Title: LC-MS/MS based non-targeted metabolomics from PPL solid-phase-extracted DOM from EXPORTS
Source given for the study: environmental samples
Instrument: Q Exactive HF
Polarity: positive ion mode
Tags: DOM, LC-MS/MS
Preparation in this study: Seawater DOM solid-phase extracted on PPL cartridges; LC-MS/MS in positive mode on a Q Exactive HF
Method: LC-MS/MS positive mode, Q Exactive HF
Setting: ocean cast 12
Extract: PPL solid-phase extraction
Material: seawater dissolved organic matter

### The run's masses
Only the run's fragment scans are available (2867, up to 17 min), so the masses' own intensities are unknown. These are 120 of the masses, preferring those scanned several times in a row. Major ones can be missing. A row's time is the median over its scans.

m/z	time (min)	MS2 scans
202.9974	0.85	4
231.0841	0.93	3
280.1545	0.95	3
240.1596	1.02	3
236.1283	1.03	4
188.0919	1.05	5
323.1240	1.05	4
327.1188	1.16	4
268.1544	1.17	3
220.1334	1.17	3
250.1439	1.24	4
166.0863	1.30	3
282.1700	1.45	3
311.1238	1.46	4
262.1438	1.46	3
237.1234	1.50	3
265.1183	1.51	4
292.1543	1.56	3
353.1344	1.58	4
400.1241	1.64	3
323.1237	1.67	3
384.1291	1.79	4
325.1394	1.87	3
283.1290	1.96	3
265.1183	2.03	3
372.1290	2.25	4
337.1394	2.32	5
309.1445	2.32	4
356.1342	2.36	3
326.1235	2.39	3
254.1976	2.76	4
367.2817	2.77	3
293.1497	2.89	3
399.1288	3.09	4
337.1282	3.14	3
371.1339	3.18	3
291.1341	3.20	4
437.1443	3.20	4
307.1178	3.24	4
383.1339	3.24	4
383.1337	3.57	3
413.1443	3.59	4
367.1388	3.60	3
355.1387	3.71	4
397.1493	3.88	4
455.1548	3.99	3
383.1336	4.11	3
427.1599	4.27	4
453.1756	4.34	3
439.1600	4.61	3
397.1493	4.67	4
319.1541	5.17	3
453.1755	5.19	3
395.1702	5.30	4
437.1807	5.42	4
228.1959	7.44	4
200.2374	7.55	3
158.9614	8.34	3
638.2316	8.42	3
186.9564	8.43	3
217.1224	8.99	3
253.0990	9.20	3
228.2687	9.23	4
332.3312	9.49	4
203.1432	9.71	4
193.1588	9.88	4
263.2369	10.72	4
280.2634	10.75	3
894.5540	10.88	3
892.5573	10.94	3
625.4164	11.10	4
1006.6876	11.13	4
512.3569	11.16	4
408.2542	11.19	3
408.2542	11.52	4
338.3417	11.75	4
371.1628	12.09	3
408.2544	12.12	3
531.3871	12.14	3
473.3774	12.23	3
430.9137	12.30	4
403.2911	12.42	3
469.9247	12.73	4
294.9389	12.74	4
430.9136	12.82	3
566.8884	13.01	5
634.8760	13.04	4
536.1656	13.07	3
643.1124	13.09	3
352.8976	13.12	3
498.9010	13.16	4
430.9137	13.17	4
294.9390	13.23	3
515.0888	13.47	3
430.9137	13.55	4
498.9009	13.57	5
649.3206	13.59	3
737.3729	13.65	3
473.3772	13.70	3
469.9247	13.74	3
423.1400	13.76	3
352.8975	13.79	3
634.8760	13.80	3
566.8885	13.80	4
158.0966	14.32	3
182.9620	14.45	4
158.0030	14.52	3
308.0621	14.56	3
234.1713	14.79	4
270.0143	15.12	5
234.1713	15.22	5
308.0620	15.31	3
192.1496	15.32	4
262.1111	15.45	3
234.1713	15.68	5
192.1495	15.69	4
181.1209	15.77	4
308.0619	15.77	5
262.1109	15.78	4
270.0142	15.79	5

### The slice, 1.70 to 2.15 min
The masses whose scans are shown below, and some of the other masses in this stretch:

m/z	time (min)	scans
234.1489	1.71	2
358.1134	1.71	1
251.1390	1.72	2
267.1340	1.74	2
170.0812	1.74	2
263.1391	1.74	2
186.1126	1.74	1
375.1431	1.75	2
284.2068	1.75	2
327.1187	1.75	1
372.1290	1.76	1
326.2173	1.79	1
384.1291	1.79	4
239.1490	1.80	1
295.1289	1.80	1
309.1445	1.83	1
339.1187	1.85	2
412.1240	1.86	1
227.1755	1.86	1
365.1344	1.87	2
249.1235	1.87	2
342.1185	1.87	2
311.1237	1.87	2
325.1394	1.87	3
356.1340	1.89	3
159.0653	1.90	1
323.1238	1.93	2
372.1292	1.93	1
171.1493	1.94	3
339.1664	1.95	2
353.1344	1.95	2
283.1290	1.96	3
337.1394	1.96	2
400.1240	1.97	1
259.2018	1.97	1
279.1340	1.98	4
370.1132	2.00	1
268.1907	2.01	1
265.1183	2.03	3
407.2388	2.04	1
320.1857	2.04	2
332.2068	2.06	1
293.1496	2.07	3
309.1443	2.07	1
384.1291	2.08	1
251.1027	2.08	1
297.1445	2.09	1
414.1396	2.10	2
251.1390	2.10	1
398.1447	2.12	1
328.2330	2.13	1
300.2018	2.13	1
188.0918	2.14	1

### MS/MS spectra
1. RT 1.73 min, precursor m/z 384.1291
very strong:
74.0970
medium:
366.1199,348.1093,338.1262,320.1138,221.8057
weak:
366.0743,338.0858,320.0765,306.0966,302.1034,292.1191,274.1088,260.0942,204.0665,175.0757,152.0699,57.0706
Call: C17H22NO9+; most likely C17H21NO9 as [M+H]+. No structure assigned. (p = 0.84).
Annotated peaks: 57.0706 C4H9+ | 74.0970 C4H12N+ | 175.0757 C11H11O2+ | 204.0665 C11H10NO3+ loss of C6H12O6 | 274.1088 C15H16NO4+ loss of C2H6O5 | 292.1191 C15H18NO5+ loss of C2H4O4 | 302.1034 C16H16NO5+ | 320.0765 C15H14NO7+ | 320.1138 C16H18NO6+ loss of CH2O2 + H2O | 348.1093 C17H18NO7+ loss of 2 H2O | 366.1199 C17H20NO8+ loss of H2O

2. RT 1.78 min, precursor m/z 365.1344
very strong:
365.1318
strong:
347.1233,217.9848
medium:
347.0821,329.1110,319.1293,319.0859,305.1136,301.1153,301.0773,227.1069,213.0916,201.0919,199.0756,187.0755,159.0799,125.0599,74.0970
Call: Mass differences fit CH2O2 to 319.1293, C2H4O2 to 305.1136. Fragments with one fitting formula: 125.0599 C7H9O2+, 74.0970 C4H12N+.

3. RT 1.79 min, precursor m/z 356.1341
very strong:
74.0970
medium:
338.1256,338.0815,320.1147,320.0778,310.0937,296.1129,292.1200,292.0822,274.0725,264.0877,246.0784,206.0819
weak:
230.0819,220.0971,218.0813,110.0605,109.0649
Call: Ion formula C16H22NO8+; adduct and structure open. (p = 0.94).
Annotated peaks: 74.0970 C4H12N+ | 109.0649 C7H9O+ | 110.0605 C6H8NO+ | 206.0819 C11H12NO3+ loss of C5H10O5 | 218.0813 C12H12NO3+ loss of C4H10O5 | 220.0971 C12H14NO3+ loss of C4H8O5 | 230.0819 C13H12NO3+ | 264.0877 C13H14NO5+ loss of C3H8O3 | 274.0725 C14H12NO5+ | 292.0822 C14H14NO6+ | 296.1129 C14H18NO6+ loss of C2H4O2 | 310.0937 C14H16NO7+ loss of C2H6O | 320.1147 C16H18NO6+ loss of 2 H2O

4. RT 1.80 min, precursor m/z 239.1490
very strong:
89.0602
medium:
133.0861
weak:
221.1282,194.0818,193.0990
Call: C10H23O6+; most likely C10H22O6 as [M+H]+. No structure assigned. (p = 0.98).
Chance of each structure for C10H22O6 [M+H]+: pentaethylene glycol, OCCOCCOCCOCCOCCO 0.43 | none of these 0.57
Annotated peaks: 89.0602 C4H9O2+ loss of C6H14O4 | 133.0861 C6H13O3+ loss of C4H10O3

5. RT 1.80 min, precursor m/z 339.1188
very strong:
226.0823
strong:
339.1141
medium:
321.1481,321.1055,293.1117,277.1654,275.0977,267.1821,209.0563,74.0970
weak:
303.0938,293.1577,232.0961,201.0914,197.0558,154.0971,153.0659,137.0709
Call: Tentative composition C15H19N2O7+. This scan alone may not settle the call.

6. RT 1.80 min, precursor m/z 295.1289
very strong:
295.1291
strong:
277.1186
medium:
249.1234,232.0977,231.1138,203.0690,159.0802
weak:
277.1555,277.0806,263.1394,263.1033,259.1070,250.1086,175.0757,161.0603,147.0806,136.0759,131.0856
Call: Ion formula C14H19N2O5+; adduct and structure open. (p = 1.00).
Annotated peaks: 131.0856 C10H11+ loss of C4H8N2O5 | 136.0759 C8H10NO+ loss of C6H9NO4 | 147.0806 C10H11O+ loss of C4H8N2O4 | 159.0802 C11H11O+ loss of C3H8N2O4 | 161.0603 C10H9O2+ loss of C4H10N2O3 | 175.0757 C11H11O2+ loss of C3H8N2O3 | 231.1138 C13H15N2O2+ loss of CH2O2 + H2O | 232.0977 C13H14NO3+ loss of CH5NO2 | 249.1234 C13H17N2O3+ loss of CH2O2 | 250.1086 C13H16NO4+ loss of CH3NO | 263.1033 C13H15N2O4+ loss of CH4O | 277.1186 C14H17N2O4+ loss of H2O | 295.1291 precursor

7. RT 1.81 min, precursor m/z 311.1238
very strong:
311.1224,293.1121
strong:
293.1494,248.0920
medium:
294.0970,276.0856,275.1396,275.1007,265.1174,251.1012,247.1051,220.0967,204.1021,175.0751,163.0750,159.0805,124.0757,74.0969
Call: Mass differences fit NH3 to 294.0970. Fragments with one fitting formula: 159.0805 C11H11O+, 124.0757 C7H10NO+, 74.0969 C4H12N+.

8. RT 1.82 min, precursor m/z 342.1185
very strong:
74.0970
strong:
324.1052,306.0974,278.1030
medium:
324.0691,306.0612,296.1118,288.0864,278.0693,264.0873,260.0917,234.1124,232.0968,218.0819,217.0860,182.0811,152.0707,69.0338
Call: C15H20NO8+; most likely C15H19NO8 as [M+H]+. No structure assigned. (p = 0.84).
Annotated peaks: 69.0338 C4H5O+ | 74.0970 C4H12N+ | 152.0707 C8H10NO2+ loss of C7H10O6 | 182.0811 C9H12NO3+ loss of C6H8O5 | 217.0860 C13H13O3+ loss of C2H7NO5 | 218.0819 C12H12NO3+ loss of C3H8O5 | 232.0968 C13H14NO3+ loss of C2H6O5 | 234.1124 C13H16NO3+ loss of C2H4O5 | 260.0917 C14H14NO4+ | 264.0873 C13H14NO5+ loss of C2H6O3 | 278.1030 C14H16NO5+ loss of CH2O2 + H2O | 306.0974 C15H16NO6+ loss of 2 H2O

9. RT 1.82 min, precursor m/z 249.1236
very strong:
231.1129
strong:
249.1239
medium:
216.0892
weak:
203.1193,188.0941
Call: C13H17N2O3+; most likely C13H16N2O3 as [M+H]+. No structure assigned. (p = 0.72).
Chance of each structure for C13H16N2O3 [M+H]+: CC1=C(N2CC2)C(=O)C(CCO)=C(N2CC2)C1=O 0.07 | Cc1c(CO)c2c(n1C)C(=O)C=C(N(C)C)C2=O 0.07 | none of these 0.86
Annotated peaks: 203.1193 C12H15N2O+ loss of CH2O2 | 216.0892 C12H12N2O2+• | 231.1129 C13H15N2O2+ loss of H2O | 249.1239 precursor

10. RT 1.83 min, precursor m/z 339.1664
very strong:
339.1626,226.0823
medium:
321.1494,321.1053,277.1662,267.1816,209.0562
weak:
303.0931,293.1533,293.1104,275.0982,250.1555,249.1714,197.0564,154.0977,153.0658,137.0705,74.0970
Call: Formula candidates: C15H23N4O5+, score 0.19. Fragments with one fitting formula: 154.0977 C7H12N3O+, 74.0970 C4H12N+.

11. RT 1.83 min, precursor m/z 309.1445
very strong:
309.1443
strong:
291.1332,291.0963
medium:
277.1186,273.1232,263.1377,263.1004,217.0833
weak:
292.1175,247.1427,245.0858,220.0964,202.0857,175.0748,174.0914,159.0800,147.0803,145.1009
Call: Tentative composition C15H21N2O5+. This scan alone may not settle the call.

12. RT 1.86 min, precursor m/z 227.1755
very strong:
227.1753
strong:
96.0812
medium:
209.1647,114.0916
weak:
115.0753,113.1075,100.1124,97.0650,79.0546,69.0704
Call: Ion formula C12H23N2O2+; adduct and structure open. (p = 0.99).
Annotated peaks: 69.0704 C5H9+ loss of C7H14N2O2 | 79.0546 C6H7+ loss of C6H16N2O2 | 96.0812 C6H10N+ loss of C6H13NO2 | 97.0650 C6H9O+ loss of C6H14N2O | 100.1124 C6H14N+ loss of C6H9NO2 | 113.1075 C6H13N2+ loss of C6H10O2 | 114.0916 C6H12NO+ loss of C6H11NO | 115.0753 C6H11O2+ loss of C6H12N2 | 209.1647 C12H21N2O+ loss of H2O | 227.1753 precursor

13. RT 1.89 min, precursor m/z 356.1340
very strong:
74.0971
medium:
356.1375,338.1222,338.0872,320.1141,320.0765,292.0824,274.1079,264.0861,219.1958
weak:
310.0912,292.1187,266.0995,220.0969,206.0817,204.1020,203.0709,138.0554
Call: Ion formula C16H22NO8+; adduct and structure open. (p = 0.94).
Annotated peaks: 74.0971 C4H12N+ | 138.0554 C7H8NO2+ | 203.0709 C12H11O3+ loss of C4H11NO5 | 204.1020 C12H14NO2+ loss of C4H8O6 | 206.0817 C11H12NO3+ loss of C5H10O5 | 220.0969 C12H14NO3+ loss of C4H8O5 | 274.1079 C15H16NO4+ | 292.0824 C14H14NO6+ | 292.1187 C15H18NO5+ loss of CH2O2 + H2O | 320.1141 C16H18NO6+ loss of 2 H2O | 356.1375 precursor

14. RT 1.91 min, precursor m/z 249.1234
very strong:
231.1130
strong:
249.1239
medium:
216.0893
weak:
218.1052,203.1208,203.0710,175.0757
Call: Ion formula C13H17N2O3+; adduct and structure open. (p = 1.00).
Annotated peaks: 175.0757 C11H11O2+ loss of C2H6N2O | 203.0710 C12H11O3+ loss of CH6N2 | 216.0893 C12H12N2O2+• | 231.1130 C13H15N2O2+ loss of H2O | 249.1239 precursor

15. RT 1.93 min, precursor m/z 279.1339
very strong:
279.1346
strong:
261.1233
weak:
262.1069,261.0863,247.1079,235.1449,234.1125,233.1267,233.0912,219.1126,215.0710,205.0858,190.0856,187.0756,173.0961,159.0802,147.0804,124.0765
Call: Ion formula C14H19N2O4+; adduct and structure open. (p = 0.95).
Annotated peaks: 124.0765 C7H10NO+ loss of C7H9NO3 | 147.0804 C10H11O+ loss of C4H8N2O3 | 159.0802 C11H11O+ loss of C3H8N2O3 | 173.0961 C12H13O+ loss of C2H6N2O3 | 187.0756 C12H11O2+ loss of C2H8N2O2 | 205.0858 C12H13O3+ loss of C2H6N2O | 215.0710 C13H11O3+ | 219.1126 C12H15N2O2+ loss of C2H4O2 | 234.1125 C13H16NO3+ loss of CH3NO | 235.1449 C13H19N2O2+ loss of CO2 | 247.1079 C13H15N2O3+ loss of CH4O | 261.1233 C14H17N2O3+ loss of H2O | 279.1346 precursor

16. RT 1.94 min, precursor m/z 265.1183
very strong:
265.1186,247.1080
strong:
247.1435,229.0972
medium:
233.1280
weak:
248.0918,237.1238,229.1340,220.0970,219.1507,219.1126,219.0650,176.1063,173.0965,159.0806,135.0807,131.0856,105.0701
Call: Ion formula C13H17N2O4+; adduct and structure open. (p = 0.99).
Annotated peaks: 105.0701 C8H9+ loss of C5H8N2O4 | 131.0856 C10H11+ loss of C3H6N2O4 | 135.0807 C9H11O+ loss of C4H6N2O3 | 159.0806 C11H11O+ loss of C2H6N2O3 | 173.0965 C12H13O+ loss of CH4N2O3 | 219.0650 C12H11O4+ loss of CH6N2 | 219.1126 C12H15N2O2+ loss of CH2O2 | 220.0970 C12H14NO3+ loss of CH3NO | 229.0972 C13H13N2O2+ loss of 2 H2O | 237.1238 C12H17N2O3+ loss of CO | 247.1080 C13H15N2O3+ loss of H2O | 248.0918 C13H14NO4+ loss of NH3 | 265.1186 precursor

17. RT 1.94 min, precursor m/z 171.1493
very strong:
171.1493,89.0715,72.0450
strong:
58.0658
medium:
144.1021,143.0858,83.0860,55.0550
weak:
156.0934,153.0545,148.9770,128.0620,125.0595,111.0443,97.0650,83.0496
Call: C9H19N2O+; most likely C9H18N2O as [M+H]+. No structure assigned. (p = 0.94).
Chance of each structure for C9H18N2O [M+H]+: 3-Cyclohexyl-1,1-dimethylurea, CN(C)C(=O)NC1CCCCC1 0.43 | none of these 0.57
Annotated peaks: 55.0550 C4H7+ loss of C5H12N2O | 58.0658 C3H8N+ loss of C6H11NO | 72.0450 C3H6NO+ loss of C6H13N | 83.0496 C5H7O+ loss of C4H12N2 | 83.0860 C6H11+ loss of C3H8N2O | 89.0715 C3H9N2O+ loss of C6H10 | 97.0650 C6H9O+ loss of C3H10N2 | 171.1493 precursor

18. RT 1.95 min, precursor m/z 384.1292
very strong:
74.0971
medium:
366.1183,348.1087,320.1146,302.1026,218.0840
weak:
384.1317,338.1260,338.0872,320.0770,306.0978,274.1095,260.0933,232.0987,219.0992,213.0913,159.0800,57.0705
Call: Tentative composition C17H22NO9+. (p = 0.84).
Annotated peaks: 57.0705 C4H9+ | 74.0971 C4H12N+ | 159.0800 C11H11O+ | 213.0913 C14H13O2+ loss of C3H9NO7 | 260.0933 C14H14NO4+ loss of C3H8O5 | 302.1026 C16H16NO5+ | 306.0978 C15H16NO6+ loss of C2H6O3 | 320.0770 C15H14NO7+ | 320.1146 C16H18NO6+ loss of CH2O2 + H2O | 338.0872 C15H16NO8+ loss of C2H6O | 348.1087 C17H18NO7+ loss of 2 H2O | 384.1317 precursor

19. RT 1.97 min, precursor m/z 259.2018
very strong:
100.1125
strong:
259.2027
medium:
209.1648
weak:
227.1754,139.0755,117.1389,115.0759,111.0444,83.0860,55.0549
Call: C13H27N2O3+; most likely C13H26N2O3 as [M+H]+. No structure assigned. (p = 0.98). Likely class: Fatty Acyls.
Chance of each structure for C13H26N2O3 [M+H]+: methyl 6-(6-aminohexylamino)-6-oxohexanoate, COC(=O)CCCCC(=O)NCCCCCCN 0.45 | 7-(6-aminohexylamino)-7-oxoheptanoic acid, NCCCCCCNC(=O)CCCCCC(=O)O 0.18 | none of these 0.37
Annotated peaks: 55.0549 C4H7+ | 83.0860 C6H11+ loss of C7H16N2O3 | 100.1125 C6H14N+ loss of C7H13NO3 | 111.0444 C6H7O2+ | 115.0759 C6H11O2+ loss of C7H16N2O | 117.1389 C6H17N2+ loss of C7H10O3 | 139.0755 C8H11O2+ | 209.1648 C12H21N2O+ | 227.1754 C12H23N2O2+ loss of CH4O | 259.2027 precursor

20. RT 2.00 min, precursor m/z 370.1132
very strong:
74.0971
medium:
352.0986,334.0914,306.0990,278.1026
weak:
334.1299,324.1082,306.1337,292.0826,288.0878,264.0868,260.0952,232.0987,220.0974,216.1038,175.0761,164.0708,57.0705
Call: C16H20NO9+; most likely C16H19NO9 as [M+H]+. No structure assigned. (p = 0.81).
Annotated peaks: 57.0705 C4H9+ | 74.0971 C4H12N+ | 164.0708 C9H10NO2+ | 175.0761 C11H11O2+ loss of C5H9NO7 | 220.0974 C12H14NO3+ loss of C4H6O6 | 264.0868 C13H14NO5+ loss of C3H6O4 | 278.1026 C14H16NO5+ loss of C2H4O4 | 288.0878 C15H14NO5+ | 292.0826 C14H14NO6+ loss of C2H6O3 | 306.0990 C15H16NO6+ loss of CH2O2 + H2O | 324.1082 C15H18NO7+ loss of CH2O2

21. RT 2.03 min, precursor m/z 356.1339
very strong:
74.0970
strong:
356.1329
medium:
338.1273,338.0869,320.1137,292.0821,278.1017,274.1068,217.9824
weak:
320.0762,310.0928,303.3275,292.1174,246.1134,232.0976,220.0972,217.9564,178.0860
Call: Ion formula C16H22NO8+; adduct and structure open. (p = 0.94).
Annotated peaks: 74.0970 C4H12N+ | 178.0860 C10H12NO2+ loss of C6H10O6 | 220.0972 C12H14NO3+ loss of C4H8O5 | 232.0976 C13H14NO3+ loss of C3H8O5 | 246.1134 C14H16NO3+ loss of C2H6O5 | 292.0821 C14H14NO6+ | 310.0928 C14H16NO7+ loss of C2H6O | 320.1137 C16H18NO6+ loss of 2 H2O | 356.1329 precursor

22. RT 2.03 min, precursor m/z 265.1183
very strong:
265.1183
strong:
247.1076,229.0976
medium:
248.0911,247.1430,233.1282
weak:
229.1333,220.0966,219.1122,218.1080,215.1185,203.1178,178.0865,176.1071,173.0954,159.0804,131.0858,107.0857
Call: Ion formula C13H17N2O4+; adduct and structure open. (p = 0.99).
Annotated peaks: 107.0857 C8H11+ loss of C5H6N2O4 | 131.0858 C10H11+ loss of C3H6N2O4 | 159.0804 C11H11O+ loss of C2H6N2O3 | 176.1071 C11H14NO+ loss of C2H3NO3 | 178.0865 C10H12NO2+ loss of C3H5NO2 | 203.1178 C12H15N2O+ loss of CH2O3 | 220.0966 C12H14NO3+ loss of CH3NO | 229.0976 C13H13N2O2+ loss of 2 H2O | 247.1076 C13H15N2O3+ loss of H2O | 265.1183 precursor

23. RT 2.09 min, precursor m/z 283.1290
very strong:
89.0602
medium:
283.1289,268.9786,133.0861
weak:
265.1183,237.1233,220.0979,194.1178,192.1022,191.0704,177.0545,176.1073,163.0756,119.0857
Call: Ion formula C13H19N2O5+; adduct and structure open. (p = 0.99).
Annotated peaks: 89.0602 C4H9O2+ loss of C9H10N2O3 | 119.0857 C9H11+ loss of C4H8N2O5 | 133.0861 C6H13O3+ loss of C7H6N2O2 | 163.0756 C10H11O2+ loss of C3H8N2O3 | 176.1073 C11H14NO+ loss of C2H5NO4 | 177.0545 C10H9O3+ loss of C3H10N2O2 | 191.0704 C11H11O3+ loss of C2H8N2O2 | 192.1022 C11H14NO2+ loss of C2H5NO3 | 194.1178 C11H16NO2+ loss of C2H3NO3 | 220.0979 C12H14NO3+ loss of CH5NO2 | 237.1233 C12H17N2O3+ loss of CH2O2 | 265.1183 C13H17N2O4+ loss of H2O | 283.1289 precursor

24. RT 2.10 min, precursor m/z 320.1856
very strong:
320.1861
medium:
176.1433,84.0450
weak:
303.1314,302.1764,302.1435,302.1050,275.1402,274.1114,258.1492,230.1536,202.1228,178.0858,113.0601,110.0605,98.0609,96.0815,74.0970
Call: Ion formula C18H26NO4+; adduct and structure open. (p = 0.97).
Annotated peaks: 74.0970 C4H12N+ | 84.0450 C4H6NO+ | 96.0815 C6H10N+ | 98.0609 C5H8NO+ | 110.0605 C6H8NO+ | 113.0601 C6H9O2+ | 176.1433 C12H18N+ loss of C6H8O4 | 202.1228 C13H16NO+ loss of C5H10O3 | 258.1492 C16H20NO2+ loss of C2H6O2 | 302.1764 C18H24NO3+ loss of H2O | 320.1861 precursor

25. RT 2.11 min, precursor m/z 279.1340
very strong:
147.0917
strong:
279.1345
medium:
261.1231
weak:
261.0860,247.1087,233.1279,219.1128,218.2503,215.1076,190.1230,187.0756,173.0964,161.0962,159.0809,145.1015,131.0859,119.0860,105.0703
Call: Ion formula C14H19N2O4+; adduct and structure open. (p = 0.95).
Annotated peaks: 105.0703 C8H9+ loss of C6H10N2O4 | 119.0860 C9H11+ loss of C5H8N2O4 | 131.0859 C10H11+ loss of C4H8N2O4 | 145.1015 C11H13+ loss of C3H6N2O4 | 147.0917 C9H11N2+ loss of C5H8O4 | 159.0809 C11H11O+ loss of C3H8N2O3 | 161.0962 C11H13O+ loss of C3H6N2O3 | 173.0964 C12H13O+ loss of C2H6N2O3 | 187.0756 C12H11O2+ loss of C2H8N2O2 | 190.1230 C12H16NO+ loss of C2H3NO3 | 219.1128 C12H15N2O2+ loss of C2H4O2 | 247.1087 C13H15N2O3+ loss of CH4O | 279.1345 precursor

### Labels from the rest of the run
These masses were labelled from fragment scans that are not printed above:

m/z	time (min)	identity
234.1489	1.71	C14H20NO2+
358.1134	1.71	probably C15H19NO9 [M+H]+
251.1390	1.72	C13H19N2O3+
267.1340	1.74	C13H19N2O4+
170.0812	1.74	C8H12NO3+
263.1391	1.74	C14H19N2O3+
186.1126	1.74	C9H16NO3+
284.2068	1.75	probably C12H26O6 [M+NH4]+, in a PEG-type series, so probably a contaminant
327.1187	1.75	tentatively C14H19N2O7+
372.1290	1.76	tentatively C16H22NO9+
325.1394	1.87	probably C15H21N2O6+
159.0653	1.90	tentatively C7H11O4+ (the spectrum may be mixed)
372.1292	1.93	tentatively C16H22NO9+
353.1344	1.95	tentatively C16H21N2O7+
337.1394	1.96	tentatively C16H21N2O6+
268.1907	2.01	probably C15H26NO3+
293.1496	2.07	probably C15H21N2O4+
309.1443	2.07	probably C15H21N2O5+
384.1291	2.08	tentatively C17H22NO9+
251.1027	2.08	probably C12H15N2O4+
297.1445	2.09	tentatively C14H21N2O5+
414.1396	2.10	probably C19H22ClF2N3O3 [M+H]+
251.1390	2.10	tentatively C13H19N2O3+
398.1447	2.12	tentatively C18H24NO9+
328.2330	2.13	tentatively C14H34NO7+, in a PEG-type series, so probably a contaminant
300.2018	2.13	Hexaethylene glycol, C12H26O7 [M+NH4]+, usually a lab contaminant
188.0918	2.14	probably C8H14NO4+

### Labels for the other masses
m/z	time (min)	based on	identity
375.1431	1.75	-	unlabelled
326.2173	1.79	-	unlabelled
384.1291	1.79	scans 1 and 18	probably C17H21NO9 [M+H]+
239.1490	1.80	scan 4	probably C10H22O6 [M+H]+
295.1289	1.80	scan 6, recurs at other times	C14H19N2O5+ (perhaps background, or a peak's tail)
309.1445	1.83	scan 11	tentatively C15H21N2O5+
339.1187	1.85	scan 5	tentatively C15H19N2O7+
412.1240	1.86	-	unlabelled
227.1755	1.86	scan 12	C12H23N2O2+
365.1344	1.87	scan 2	unlabelled
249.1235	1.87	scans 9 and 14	probably C13H16N2O3 [M+H]+
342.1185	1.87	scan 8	probably C15H19NO8 [M+H]+
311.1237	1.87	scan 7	unlabelled
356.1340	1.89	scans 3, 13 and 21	C16H22NO8+
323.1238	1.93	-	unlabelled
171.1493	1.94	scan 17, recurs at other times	probably C9H18N2O [M+H]+ (perhaps background, or a peak's tail)
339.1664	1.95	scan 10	unlabelled
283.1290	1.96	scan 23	C13H19N2O5+
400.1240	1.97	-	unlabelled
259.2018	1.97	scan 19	probably C13H26N2O3 [M+H]+
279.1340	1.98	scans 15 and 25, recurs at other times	C14H19N2O4+ (perhaps background, or a peak's tail)
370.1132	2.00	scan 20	probably C16H19NO9 [M+H]+
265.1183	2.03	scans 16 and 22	C13H17N2O4+
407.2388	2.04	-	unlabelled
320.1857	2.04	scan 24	C18H26NO4+
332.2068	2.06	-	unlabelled